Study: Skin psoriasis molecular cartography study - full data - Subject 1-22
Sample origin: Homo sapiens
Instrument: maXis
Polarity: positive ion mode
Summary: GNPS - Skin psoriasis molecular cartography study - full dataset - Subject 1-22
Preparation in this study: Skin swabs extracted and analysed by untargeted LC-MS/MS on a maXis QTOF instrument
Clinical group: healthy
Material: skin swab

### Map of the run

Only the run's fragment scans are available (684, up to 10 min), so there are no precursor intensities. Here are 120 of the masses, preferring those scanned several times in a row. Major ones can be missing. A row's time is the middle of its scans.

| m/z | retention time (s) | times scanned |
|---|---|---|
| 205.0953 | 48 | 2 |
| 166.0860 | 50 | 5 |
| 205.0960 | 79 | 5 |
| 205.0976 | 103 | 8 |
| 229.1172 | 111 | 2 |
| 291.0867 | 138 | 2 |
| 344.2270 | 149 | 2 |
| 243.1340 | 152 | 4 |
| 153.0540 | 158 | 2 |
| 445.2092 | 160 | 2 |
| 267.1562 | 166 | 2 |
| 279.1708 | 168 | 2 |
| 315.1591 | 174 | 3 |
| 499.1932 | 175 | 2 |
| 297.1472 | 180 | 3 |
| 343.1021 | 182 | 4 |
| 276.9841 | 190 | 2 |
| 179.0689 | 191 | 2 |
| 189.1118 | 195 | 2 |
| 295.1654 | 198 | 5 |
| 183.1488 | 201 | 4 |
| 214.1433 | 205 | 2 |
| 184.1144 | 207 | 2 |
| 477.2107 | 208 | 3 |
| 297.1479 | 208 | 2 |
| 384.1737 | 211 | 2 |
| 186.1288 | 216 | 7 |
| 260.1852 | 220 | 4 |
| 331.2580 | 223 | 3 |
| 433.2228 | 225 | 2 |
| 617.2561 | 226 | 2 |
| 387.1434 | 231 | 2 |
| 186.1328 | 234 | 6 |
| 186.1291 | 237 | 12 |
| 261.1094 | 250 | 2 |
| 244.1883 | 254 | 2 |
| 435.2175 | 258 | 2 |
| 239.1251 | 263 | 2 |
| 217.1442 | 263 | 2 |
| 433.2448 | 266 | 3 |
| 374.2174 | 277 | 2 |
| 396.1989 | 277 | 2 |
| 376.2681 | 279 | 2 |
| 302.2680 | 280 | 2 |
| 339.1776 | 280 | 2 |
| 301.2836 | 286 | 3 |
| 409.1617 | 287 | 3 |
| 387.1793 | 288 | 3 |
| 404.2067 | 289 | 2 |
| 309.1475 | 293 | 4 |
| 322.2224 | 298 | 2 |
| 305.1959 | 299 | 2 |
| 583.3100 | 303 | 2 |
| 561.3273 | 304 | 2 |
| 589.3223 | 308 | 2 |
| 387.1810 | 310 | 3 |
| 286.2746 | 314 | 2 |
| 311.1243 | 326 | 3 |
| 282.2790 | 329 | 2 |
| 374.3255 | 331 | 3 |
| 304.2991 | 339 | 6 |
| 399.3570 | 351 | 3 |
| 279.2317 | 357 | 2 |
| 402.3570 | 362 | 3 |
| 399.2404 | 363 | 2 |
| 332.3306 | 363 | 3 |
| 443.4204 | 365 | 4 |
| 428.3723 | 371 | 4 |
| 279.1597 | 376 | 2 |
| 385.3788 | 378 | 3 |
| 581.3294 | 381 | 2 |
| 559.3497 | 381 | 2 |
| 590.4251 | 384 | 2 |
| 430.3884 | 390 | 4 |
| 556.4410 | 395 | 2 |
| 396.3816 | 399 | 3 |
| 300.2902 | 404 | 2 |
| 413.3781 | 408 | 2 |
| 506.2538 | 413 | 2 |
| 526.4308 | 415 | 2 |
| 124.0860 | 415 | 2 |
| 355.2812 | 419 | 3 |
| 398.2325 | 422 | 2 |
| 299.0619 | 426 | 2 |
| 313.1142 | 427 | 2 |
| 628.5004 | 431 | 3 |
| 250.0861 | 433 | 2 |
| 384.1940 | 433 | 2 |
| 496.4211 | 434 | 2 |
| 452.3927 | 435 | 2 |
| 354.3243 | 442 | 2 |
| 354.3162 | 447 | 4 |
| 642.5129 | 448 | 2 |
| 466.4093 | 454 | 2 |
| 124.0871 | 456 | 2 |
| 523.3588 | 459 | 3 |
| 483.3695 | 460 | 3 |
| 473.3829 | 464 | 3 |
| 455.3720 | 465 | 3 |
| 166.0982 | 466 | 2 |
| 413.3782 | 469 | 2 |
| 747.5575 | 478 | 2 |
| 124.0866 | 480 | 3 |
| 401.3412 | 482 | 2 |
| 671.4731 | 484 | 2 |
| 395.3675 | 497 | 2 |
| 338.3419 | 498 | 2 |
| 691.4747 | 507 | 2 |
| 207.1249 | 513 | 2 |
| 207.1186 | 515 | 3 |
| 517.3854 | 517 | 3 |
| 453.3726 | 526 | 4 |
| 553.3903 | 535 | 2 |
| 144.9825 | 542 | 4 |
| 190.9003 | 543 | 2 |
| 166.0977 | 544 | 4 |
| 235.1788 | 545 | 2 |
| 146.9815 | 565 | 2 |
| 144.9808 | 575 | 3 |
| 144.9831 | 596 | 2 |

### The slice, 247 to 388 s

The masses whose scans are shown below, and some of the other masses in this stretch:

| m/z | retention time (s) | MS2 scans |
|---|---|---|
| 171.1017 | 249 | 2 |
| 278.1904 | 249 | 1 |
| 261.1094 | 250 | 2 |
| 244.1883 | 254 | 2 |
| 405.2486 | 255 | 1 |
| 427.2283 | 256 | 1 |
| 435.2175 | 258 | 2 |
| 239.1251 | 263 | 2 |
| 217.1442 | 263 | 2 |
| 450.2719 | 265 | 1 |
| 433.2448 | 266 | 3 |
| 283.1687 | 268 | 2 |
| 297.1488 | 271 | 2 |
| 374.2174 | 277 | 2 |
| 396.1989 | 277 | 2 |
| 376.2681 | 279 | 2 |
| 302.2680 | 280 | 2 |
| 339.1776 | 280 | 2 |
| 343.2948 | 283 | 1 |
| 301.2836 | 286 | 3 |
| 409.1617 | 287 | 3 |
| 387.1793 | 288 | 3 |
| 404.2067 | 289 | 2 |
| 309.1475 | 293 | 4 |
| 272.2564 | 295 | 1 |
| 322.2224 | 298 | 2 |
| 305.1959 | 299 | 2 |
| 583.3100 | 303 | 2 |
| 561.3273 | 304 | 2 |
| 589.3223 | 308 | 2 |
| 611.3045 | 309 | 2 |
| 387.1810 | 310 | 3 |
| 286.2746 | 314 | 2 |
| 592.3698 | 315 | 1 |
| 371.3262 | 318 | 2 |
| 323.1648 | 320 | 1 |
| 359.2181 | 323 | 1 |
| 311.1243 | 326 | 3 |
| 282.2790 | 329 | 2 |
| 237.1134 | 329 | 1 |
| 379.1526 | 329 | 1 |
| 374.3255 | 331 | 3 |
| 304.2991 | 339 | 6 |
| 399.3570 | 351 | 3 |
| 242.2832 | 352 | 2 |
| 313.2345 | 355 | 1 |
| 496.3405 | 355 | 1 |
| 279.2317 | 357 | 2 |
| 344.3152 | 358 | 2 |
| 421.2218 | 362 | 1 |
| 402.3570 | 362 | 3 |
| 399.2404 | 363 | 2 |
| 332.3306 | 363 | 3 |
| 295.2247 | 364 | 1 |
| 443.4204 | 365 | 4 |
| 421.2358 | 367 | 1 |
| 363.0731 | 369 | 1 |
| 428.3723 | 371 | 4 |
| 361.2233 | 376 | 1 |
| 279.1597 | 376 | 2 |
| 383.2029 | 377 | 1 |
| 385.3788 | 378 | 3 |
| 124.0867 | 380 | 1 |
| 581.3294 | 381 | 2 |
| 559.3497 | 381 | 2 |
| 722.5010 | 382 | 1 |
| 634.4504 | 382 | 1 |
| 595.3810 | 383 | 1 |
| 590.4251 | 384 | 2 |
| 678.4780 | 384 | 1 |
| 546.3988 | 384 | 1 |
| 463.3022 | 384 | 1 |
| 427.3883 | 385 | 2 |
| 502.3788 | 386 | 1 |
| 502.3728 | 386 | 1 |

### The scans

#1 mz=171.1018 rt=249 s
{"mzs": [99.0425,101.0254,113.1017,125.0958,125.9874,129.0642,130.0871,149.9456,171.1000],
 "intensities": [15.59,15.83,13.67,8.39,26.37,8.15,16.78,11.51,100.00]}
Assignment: Ion formula probably C9H15O3+.

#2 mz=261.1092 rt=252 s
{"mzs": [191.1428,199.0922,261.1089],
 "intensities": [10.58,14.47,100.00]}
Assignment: Ion formula probably C13H18NaO4+. This scan alone may not settle the call.

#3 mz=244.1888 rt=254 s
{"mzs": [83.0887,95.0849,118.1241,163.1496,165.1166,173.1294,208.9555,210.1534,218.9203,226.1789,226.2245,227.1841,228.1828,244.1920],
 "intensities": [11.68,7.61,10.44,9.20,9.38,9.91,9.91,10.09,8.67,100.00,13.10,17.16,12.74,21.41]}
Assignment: Tentatively N-Undecanoylglycine, CCCCCCCCCCC(=O)NCC(=O)O or a related isomer (C13H25NO3, [M+H]+). This scan alone may not settle the call. Confidence 0.54.
Candidates for C13H25NO3 [M+H]+, with the chance of each:
  N-Undecanoylglycine, CCCCCCCCCCC(=O)NCC(=O)O, p=0.47
  something else, p=0.53
Assigned peaks:
  95.0849 C7H11+
  226.1789 C13H24NO2+
  244.1920 C13H26NO3+ (precursor)

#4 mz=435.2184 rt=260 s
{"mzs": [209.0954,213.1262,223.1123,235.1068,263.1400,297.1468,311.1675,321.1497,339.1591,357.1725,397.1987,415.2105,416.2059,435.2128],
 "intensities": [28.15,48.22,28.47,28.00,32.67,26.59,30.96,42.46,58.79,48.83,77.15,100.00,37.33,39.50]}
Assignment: [M+H]+ of C24H31FO6; probably Triamcinolone acetonide, CC1(C)OC2CC3C4CC=C5CC(=O)C=CC5(C)C4(F)C(O)CC3(C)C2(C(=O)CO)O1 or a near isomer. Confidence 0.82.
Candidates for C24H31FO6 [M+H]+, with the chance of each:
  Triamcinolone acetonide, CC1(C)OC2CC3C4CC=C5CC(=O)C=CC5(C)C4(F)C(O)CC3(C)C2(C(=O)CO)O1, p=0.28
  CC1(C)OC2C=C3C4CC(F)C5=CC(=O)CCC5(C)C4C(O)CC3(C)C2(C(=O)CO)O1, p=0.13
  CC1(C)OC2CC3C4CCC5=CCC(=O)C6OC(CC3(C)C2(C(=O)CO)O1)C4(F)C56C, p=0.03
  something else, p=0.56
Assigned peaks:
  209.0954 C15H13O+
  213.1262 C15H17O+
  297.1468 C19H21O3+
  357.1725 C18H26FO6+
  415.2105 C24H31O6+
  435.2128 C24H32FO6+ (precursor)

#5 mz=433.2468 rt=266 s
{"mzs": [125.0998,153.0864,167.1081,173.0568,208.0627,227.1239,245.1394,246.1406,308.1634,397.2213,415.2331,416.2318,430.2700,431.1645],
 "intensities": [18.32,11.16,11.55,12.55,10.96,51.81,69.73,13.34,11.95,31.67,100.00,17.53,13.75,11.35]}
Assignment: Ion formula probably C22H33N4O5+. This scan alone may not settle the call. Confidence 0.79.
Assigned peaks:
  153.0864 C4H13N2O4+
  173.0568 C6H9N2O4+
  208.0627 C13H8N2O+•
  308.1634 C20H22NO2+
  397.2213 C22H29N4O3+
  415.2331 C22H31N4O4+

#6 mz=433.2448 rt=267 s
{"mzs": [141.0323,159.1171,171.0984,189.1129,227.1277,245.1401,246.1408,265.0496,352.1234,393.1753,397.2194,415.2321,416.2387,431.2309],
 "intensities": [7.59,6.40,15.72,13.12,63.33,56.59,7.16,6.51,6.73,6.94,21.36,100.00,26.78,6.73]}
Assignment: Ion formula probably C21H37O9+.
Assigned peaks:
  159.1171 C12H15+
  189.1129 C9H17O4+
  227.1277 C12H19O4+
  397.2194 C21H33O7+
  415.2321 C21H35O8+
  416.2387 C21H36O8+•

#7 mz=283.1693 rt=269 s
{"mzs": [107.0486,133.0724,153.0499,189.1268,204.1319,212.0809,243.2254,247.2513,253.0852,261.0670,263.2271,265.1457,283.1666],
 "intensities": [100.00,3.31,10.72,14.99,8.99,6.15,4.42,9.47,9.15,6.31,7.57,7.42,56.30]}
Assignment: Likely formula C19H22O2 ([M+H]+, ion C19H23O2+). Confidence 0.72.
Assigned peaks:
  107.0486 C7H7O+
  189.1268 C13H17O+
  283.1666 C19H23O2+ (precursor)

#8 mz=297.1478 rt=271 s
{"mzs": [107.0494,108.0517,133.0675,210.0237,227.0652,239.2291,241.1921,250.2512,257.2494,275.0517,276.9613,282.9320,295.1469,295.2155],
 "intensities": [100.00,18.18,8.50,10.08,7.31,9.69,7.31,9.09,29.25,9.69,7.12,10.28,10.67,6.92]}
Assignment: Likely formula C19H20O3 ([M+H]+, ion C19H21O3+). Confidence 0.91.
Candidates for C19H20O3 [M+H]+, with the chance of each:
  Platyphyllenone, O=C(C=CCCc1ccc(O)cc1)CCc1ccc(O)cc1, p=0.38
  something else, p=0.62
Assigned peaks:
  107.0494 C7H7O+

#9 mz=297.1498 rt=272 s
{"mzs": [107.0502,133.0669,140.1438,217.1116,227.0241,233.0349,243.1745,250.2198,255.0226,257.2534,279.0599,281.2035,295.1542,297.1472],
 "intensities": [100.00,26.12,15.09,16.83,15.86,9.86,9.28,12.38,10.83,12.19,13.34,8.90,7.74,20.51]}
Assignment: Ion formula probably C19H21O3+. This scan alone may not settle the call.

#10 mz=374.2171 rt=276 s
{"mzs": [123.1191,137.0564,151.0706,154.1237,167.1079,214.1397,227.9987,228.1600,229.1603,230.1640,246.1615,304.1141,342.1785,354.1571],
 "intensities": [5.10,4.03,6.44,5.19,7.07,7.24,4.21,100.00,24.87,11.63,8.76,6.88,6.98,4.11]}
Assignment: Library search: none. No confident formula. Mass differences fit C6H10O4 to 228.1600. Small ions: 154.1237 C9H16NO+.

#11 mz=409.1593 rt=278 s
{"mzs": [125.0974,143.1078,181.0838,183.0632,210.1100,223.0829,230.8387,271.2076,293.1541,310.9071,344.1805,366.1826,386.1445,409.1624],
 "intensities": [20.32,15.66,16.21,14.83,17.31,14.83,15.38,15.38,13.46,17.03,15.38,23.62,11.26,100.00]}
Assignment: Ion formula probably C22H26NaO6+. Another ion of the same compound would help confirm this.

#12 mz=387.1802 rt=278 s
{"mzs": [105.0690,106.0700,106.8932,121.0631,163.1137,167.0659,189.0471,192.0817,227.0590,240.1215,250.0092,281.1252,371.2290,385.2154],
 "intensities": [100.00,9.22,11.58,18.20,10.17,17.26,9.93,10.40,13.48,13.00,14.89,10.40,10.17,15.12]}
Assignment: Tentatively Cc1ccc(C2OC3COC(c4ccc(C)cc4)OC3C(C(O)CO)O2)cc1 (C22H26O6, [M+H]+). Some main peaks are unassigned, so the spectrum may be mixed.

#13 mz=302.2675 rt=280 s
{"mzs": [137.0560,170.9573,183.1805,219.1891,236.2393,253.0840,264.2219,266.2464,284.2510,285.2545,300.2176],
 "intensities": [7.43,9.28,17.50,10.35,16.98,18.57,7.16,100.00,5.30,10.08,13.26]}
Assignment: Ion formula probably C17H36NO3+. This scan alone may not settle the call. Confidence 0.79.
Candidates for C17H35NO3 [M+H]+, with the chance of each:
  14-(2-hydroxypropylamino)tetradecanoic acid, CC(O)CNCCCCCCCCCCCCCC(=O)O, p=0.07
  2-dodecyl-5-(hydroxymethyl)pyrrolidine-3,4-diol, CCCCCCCCCCCCC1NC(CO)C(O)C1O, p=0.04
  2-(1-hydroxytridecyl)pyrrolidine-3,4-diol, CCCCCCCCCCCCC(O)C1NCC(O)C1O, p=0.04
  something else, p=0.85
Assigned peaks:
  266.2464 C17H32NO+

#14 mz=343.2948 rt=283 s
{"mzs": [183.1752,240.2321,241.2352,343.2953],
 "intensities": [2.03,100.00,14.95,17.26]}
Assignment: Composition C19H39N2O3+; not identified further. Confidence 1.00. Class: Carboxylic acids and derivatives.
Assigned peaks:
  240.2321 C15H30NO+
  343.2953 C19H39N2O3+ (precursor)

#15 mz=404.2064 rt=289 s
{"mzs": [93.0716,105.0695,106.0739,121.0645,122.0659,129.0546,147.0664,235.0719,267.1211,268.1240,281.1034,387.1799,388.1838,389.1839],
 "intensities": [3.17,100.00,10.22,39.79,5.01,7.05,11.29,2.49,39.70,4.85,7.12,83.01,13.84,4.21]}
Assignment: Comes out with scan 12, and the two masses fit one molecule, C22H26O6, as [M+H]+ there and [M+NH4]+ here. The ion is then C22H30NO6+.
Candidates for C22H26O6 [M+NH4]+, with the chance of each:
  Cc1ccc(C2OC3COC(c4ccc(C)cc4)OC3C(C(O)CO)O2)cc1, p=0.47
  Cc1cccc(C2OC3COC(c4cccc(C)c4)OC3C(C(O)CO)O2)c1, p=0.06
  Cc1ccccc1C1OC2COC(c3ccccc3C)OC2C(C(O)CO)O1, p=0.05
  Cc1ccc(C2OCC(C3OC(c4ccc(C)cc4)OC3C(O)CO)O2)cc1, p=0.04
  something else, p=0.38
Assigned peaks:
  105.0695 C8H9+
  121.0645 C8H9O+
  129.0546 C6H9O3+
  267.1211 C14H19O5+
  281.1034 C14H17O6+
  387.1799 C22H27O6+

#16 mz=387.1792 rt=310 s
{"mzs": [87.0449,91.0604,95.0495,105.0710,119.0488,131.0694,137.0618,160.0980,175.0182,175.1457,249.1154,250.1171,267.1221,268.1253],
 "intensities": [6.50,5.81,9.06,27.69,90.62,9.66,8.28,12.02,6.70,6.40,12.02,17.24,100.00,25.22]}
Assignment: Likely formula C22H26O6 ([M+H]+, ion C22H27O6+). Confidence 0.92. Class: Benzene and substituted derivatives.
Candidates for C22H26O6 [M+H]+, with the chance of each:
  Cc1ccc(C2OC3COC(c4ccc(C)cc4)OC3C(C(O)CO)O2)cc1, p=0.25
  Cc1ccc(C2OCC(C(O)C(O)C3COC(c4ccc(C)cc4)O3)O2)cc1, p=0.15
  something else, p=0.60
Assigned peaks:
  87.0449 C4H7O2+
  95.0495 C6H7O+
  105.0710 C8H9+
  119.0488 C8H7O+
  131.0694 C6H11O3+
  267.1221 C14H19O5+

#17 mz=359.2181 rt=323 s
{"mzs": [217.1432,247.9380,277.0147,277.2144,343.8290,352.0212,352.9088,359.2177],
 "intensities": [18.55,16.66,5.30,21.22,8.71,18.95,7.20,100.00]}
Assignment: Ion formula probably C20H32NaO4+.

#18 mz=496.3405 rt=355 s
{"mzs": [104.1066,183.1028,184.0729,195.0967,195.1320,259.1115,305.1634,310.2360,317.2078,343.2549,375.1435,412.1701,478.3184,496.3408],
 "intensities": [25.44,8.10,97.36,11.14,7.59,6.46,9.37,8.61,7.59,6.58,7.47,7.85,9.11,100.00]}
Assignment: [M+H]+ of LPC 16:0, C24H50NO7P (rule-based lipid annotation).
Assigned peaks:
  104.1066 C5H14NO+
  183.1028 C10H15O3+
  184.0729 C5H15NO4P+
  496.3408 C24H51NO7P+ (precursor)

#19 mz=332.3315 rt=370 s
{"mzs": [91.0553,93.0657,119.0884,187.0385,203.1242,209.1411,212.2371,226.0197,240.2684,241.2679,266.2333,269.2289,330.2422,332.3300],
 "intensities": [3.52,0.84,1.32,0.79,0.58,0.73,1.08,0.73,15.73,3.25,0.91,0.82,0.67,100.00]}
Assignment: Benzyl-dimethyl-tetradecylammonium, CCCCCCCCCCCCCC[N+](C)(C)Cc1ccccc1 or a close isomer (C23H42N, [M]+). Confidence 0.92. Class: Benzene and substituted derivatives.
Assigned peaks:
  91.0553 C7H7+
  212.2371 C14H30N+
  240.2684 C16H34N+
  332.3300 C23H42N+ (precursor)

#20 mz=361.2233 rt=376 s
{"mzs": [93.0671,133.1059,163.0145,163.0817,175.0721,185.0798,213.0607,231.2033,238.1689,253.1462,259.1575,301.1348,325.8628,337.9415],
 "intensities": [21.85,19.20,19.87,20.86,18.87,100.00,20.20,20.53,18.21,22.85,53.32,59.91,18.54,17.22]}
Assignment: Tentatively Tributyl citrate, CCCCOC(=O)CC(O)(CC(=O)OCCCC)C(=O)OCCCC (C18H32O7, [M+H]+). Some main peaks are unassigned, so the spectrum may be mixed.

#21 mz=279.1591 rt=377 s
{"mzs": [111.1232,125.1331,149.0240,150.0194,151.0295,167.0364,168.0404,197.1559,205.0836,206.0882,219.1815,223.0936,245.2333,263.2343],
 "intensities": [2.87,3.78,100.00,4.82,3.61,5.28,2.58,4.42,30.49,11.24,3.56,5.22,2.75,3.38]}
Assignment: Tentatively Dibutyl phthalate, CCCCOC(=O)c1ccccc1C(=O)OCCCC or a related isomer (C16H22O4, [M+H]+). Confidence 0.61. Class: Benzene and substituted derivatives. This scan alone may not settle the call.
Candidates for C16H22O4 [M+H]+, with the chance of each:
  Dibutyl phthalate, CCCCOC(=O)c1ccccc1C(=O)OCCCC, p=0.42
  Butyl isobutyl phthalate, CCCCOC(=O)c1ccccc1C(=O)OCC(C)C, p=0.15
  Octyl hydrogen phthalate, CCCCCCCCOC(=O)c1ccccc1C(=O)O, p=0.03
  something else, p=0.40
Assigned peaks:
  149.0240 C8H5O3+

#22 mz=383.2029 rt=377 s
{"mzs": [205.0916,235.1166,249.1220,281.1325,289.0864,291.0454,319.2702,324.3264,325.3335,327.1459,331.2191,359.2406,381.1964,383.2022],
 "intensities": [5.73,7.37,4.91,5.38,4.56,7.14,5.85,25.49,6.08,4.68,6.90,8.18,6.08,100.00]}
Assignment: Appears at about the same time as scan 20, and together they fit one molecule, C18H32O7, as [M+H]+ there and [M+Na]+ here. So this ion is probably C18H32NaO7+.

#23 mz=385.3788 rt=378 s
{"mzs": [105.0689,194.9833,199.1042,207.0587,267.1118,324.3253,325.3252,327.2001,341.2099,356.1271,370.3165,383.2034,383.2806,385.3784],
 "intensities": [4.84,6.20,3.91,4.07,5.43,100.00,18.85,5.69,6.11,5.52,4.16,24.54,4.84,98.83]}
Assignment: Tentatively N,N-dimethyl-3-(octadecanoylamino)propan-1-amine oxide, CCCCCCCCCCCCCCCCCC(=O)NCCC[N+](C)(C)[O-] or a related isomer (C23H48N2O2, [M+H]+). Confidence 0.53. Class: Fatty Acyls. This scan alone may not settle the call.
Assigned peaks:
  105.0689 C8H9+
  324.3253 C21H42NO+
  385.3784 C23H49N2O2+ (precursor)

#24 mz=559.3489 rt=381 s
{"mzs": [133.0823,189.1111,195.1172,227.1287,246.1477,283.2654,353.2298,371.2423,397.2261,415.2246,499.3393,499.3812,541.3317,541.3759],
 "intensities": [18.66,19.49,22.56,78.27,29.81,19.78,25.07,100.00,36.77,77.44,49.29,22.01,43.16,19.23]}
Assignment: Ion formula probably C29H51O10+. This scan alone may not settle the call. Some main peaks are unassigned, so the spectrum may be mixed.

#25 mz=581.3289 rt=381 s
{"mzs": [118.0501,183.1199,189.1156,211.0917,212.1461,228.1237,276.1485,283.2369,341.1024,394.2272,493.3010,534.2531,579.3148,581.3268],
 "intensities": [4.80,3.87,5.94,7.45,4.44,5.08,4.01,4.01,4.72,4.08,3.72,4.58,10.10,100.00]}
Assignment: Ion formula probably C29H50NaO10+. Another ion of the same compound would help confirm this.

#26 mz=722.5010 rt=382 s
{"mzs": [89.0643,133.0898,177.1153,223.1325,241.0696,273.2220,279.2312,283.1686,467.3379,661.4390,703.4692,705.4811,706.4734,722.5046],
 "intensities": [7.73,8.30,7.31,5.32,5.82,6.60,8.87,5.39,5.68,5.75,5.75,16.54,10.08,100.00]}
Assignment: Composition C37H72NO12+; not identified further. This scan alone may not settle the call. Confidence 0.93.
Assigned peaks:
  177.1153 C11H15NO+•
  223.1325 C13H19O3+
  241.0696 C11H13O6+
  273.2220 C19H29O+
  279.2312 C18H31O2+
  283.1686 C19H23O2+
  661.4390 C34H63NO11+•
  705.4811 C37H69O12+
  706.4734 C36H68NO12+
  722.5046 C37H72NO12+ (precursor)

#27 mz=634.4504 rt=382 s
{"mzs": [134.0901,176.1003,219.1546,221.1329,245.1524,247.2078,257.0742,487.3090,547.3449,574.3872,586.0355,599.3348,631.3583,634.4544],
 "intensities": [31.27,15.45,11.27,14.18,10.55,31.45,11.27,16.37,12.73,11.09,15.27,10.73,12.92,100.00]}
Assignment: Composition C33H64NO10+; not identified further. This scan alone may not settle the call.

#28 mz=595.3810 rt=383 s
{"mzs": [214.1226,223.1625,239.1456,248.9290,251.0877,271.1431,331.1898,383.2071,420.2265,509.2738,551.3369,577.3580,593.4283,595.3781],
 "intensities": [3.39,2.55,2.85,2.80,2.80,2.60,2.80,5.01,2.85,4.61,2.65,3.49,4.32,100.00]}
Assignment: Ion formula probably C31H56NaO9+. Another ion of the same compound would help confirm this.

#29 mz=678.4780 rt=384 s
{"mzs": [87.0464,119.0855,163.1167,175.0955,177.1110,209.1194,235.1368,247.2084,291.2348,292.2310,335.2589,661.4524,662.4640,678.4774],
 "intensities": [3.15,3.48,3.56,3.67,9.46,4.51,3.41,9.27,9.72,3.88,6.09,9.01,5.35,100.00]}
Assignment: Ion formula probably C35H68NO11+.

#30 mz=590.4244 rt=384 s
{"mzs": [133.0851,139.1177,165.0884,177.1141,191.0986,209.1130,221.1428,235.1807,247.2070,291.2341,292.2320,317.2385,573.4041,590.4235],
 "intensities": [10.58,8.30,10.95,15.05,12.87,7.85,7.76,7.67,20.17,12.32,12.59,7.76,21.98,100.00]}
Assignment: Ion formula probably C31H60NO9+.

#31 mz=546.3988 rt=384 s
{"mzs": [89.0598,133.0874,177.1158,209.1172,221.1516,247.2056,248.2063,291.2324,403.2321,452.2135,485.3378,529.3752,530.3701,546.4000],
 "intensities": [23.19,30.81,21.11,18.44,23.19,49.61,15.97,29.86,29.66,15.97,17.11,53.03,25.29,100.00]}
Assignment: Ion formula probably C29H56NO8+. Confidence 0.71. Class: Phenol ethers.
Assigned peaks:
  177.1158 C11H15NO+•
  209.1172 C12H17O3+
  247.2056 C17H27O+
  291.2324 C19H31O2+
  403.2321 C20H35O8+
  485.3378 C26H47NO7+•
  529.3752 C29H53O8+
  530.3701 C28H52NO8+
  546.4000 C29H56NO8+ (precursor)

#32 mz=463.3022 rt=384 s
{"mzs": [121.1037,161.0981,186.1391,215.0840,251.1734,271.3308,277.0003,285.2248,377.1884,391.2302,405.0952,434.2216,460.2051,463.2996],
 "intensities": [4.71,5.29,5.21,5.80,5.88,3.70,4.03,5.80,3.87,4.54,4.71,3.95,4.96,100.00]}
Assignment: Ion formula probably C25H44NaO6+. Another ion of the same compound would help confirm this.

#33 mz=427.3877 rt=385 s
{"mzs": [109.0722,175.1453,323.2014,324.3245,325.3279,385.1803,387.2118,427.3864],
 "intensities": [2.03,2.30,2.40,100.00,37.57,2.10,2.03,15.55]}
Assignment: Tentatively carboxymethyl-dimethyl-[3-(octadecanoylamino)propyl]azanium, CCCCCCCCCCCCCCCCCC(=O)NCCC[N+](C)(C)CC(=O)[O-] or a related isomer (C25H50N2O3, [M+H]+). This scan alone may not settle the call. Confidence 0.55.
Assigned peaks:
  324.3245 C21H42NO+
  427.3864 C25H51N2O3+ (precursor)

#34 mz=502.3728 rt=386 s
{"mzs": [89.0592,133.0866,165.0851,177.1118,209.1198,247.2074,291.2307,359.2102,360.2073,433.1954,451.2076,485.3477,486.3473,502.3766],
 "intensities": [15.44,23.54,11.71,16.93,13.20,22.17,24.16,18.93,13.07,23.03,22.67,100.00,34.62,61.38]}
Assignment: Ion formula probably C27H52NO7+. Confidence 0.82.
Candidates for C27H48O7 [M+NH4]+, with the chance of each:
  CCCCCCCCCc1ccc(OCCOCCOCCOCCOCCOCCO)cc1, p=0.38
  CCCCCCCCCc1ccccc1OCCOCCOCCOCCOCCOCCO, p=0.24
  something else, p=0.38
Assigned peaks:
  209.1198 C15H15N+•
  247.2074 C17H27O+
  485.3477 C27H49O7+
  502.3766 C27H52NO7+ (precursor)

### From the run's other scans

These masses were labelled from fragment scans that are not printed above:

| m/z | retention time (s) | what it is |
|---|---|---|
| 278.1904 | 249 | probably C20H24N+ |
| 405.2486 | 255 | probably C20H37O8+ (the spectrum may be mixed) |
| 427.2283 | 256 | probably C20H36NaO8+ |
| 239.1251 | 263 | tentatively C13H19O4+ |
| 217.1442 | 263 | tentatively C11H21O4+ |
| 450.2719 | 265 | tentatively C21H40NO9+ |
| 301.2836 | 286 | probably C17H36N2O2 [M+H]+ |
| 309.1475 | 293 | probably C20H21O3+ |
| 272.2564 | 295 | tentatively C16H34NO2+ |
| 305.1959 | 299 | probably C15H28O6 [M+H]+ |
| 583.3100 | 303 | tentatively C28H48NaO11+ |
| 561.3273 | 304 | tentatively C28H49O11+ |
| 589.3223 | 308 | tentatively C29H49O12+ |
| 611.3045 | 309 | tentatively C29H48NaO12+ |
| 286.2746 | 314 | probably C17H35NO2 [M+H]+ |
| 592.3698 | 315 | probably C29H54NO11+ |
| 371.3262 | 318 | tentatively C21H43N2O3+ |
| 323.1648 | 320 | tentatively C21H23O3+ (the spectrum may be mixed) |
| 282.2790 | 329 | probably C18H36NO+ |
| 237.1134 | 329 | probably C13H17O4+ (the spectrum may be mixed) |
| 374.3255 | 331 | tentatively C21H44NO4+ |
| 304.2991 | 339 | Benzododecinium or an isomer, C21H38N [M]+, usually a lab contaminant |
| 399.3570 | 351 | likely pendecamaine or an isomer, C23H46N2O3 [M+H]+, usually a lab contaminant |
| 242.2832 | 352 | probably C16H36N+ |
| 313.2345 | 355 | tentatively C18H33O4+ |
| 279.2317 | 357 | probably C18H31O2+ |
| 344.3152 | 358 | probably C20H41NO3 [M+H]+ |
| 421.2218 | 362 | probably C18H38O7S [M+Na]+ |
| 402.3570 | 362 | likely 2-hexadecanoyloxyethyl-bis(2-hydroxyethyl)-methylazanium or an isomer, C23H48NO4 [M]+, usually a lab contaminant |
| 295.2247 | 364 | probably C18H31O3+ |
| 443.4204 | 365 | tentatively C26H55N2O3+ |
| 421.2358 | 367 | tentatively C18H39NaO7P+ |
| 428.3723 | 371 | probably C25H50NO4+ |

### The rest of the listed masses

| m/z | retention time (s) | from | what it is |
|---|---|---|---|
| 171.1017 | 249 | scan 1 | tentatively C9H15O3+ |
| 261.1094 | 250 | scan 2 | tentatively C13H18NaO4+ |
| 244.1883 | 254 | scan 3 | tentatively N-Undecanoylglycine or an isomer, C13H25NO3 [M+H]+ |
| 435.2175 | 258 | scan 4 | likely Triamcinolone acetonide or an isomer, C24H31FO6 [M+H]+ |
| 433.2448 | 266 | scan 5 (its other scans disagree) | tentatively C22H33N4O5+ |
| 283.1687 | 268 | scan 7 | probably C19H22O2 [M+H]+ |
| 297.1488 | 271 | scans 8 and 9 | probably C19H20O3 [M+H]+ |
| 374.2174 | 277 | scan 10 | not assigned |
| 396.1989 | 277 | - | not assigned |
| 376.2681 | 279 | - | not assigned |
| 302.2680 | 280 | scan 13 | tentatively C17H36NO3+ |
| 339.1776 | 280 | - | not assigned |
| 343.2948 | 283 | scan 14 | C19H39N2O3+ |
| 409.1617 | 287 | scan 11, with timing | probably [M+Na]+ of the molecule that gives 387.1793 (C22H26O6) |
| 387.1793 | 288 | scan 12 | tentatively Cc1ccc(C2OC3COC(c4ccc(C)cc4)OC3C(C(O)CO)O2)cc1, C22H26O6 [M+H]+ (the spectrum may be mixed) |
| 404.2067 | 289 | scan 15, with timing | probably [M+NH4]+ of the molecule that gives 387.1793 (C22H26O6) |
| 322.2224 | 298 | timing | probably [M+NH4]+ of the molecule that gives 305.1959 (C15H28O6) |
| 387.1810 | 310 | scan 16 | probably C22H26O6 [M+H]+ |
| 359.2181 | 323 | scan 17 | tentatively C20H32NaO4+ |
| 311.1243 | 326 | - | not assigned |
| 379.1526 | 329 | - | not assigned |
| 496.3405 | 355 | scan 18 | LPC 16:0, C24H50NO7P [M+H]+ |
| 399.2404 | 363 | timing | probably [M+H]+ of the molecule that gives 421.2218 (C18H38O7S) |
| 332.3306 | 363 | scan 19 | Benzyl-dimethyl-tetradecylammonium or an isomer, C23H42N [M]+, usually a lab contaminant |
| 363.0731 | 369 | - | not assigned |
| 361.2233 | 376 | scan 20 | tentatively Tributyl citrate, C18H32O7 [M+H]+ (the spectrum may be mixed), usually a lab contaminant |
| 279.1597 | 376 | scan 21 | tentatively Dibutyl phthalate or an isomer, C16H22O4 [M+H]+, usually a lab contaminant |
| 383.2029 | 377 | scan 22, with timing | probably [M+Na]+ of the molecule that gives 361.2233 (tentatively Tributyl citrate), usually a lab contaminant |
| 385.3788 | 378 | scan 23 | tentatively N,N-dimethyl-3-(octadecanoylamino)propan-1-amine oxide or an isomer, C23H48N2O2 [M+H]+, usually a lab contaminant |
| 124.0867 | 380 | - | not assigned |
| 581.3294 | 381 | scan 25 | tentatively C29H50NaO10+ |
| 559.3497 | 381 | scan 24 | tentatively C29H51O10+ (the spectrum may be mixed) |
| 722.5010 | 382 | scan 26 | probably C37H72NO12+, in a PEG-type series, so probably a contaminant |
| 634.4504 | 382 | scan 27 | probably C33H64NO10+, in a PEG-type series, so probably a contaminant |
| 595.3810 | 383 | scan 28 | tentatively C31H56NaO9+ |
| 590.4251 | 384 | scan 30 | tentatively C31H60NO9+, in a PEG-type series, so probably a contaminant |
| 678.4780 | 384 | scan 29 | tentatively C35H68NO11+, in a PEG-type series, so probably a contaminant |
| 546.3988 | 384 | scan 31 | tentatively C29H56NO8+, in a PEG-type series, so probably a contaminant |
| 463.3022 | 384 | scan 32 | tentatively C25H44NaO6+ |
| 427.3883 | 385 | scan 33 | tentatively carboxymethyl-dimethyl-[3-(octadecanoylamino)propyl]azanium or an isomer, C25H50N2O3 [M+H]+, usually a lab contaminant |
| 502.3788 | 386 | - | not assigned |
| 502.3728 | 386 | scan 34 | tentatively C27H52NO7+, in a PEG-type series, so probably a contaminant |

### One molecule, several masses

- At 288 s, 3 masses probably come from one molecule, tentatively Cc1ccc(C2OC3COC(c4ccc(C)cc4)OC3C(C(O)CO)O2)cc1 (C22H26O6): 387.1793 [M+H]+, 409.1617 [M+Na]+ and 404.2067 [M+NH4]+.
- At 299 s, 2 masses probably come from one molecule, C15H28O6: 305.1959 [M+H]+ and 322.2224 [M+NH4]+.
- At 362 s, 2 masses probably come from one molecule, C18H38O7S: 421.2218 [M+Na]+ and 399.2404 [M+H]+.
- At 376 s, 2 masses probably come from one molecule, tentatively Tributyl citrate (C18H32O7), usually a lab contaminant: 361.2233 [M+H]+ and 383.2029 [M+Na]+.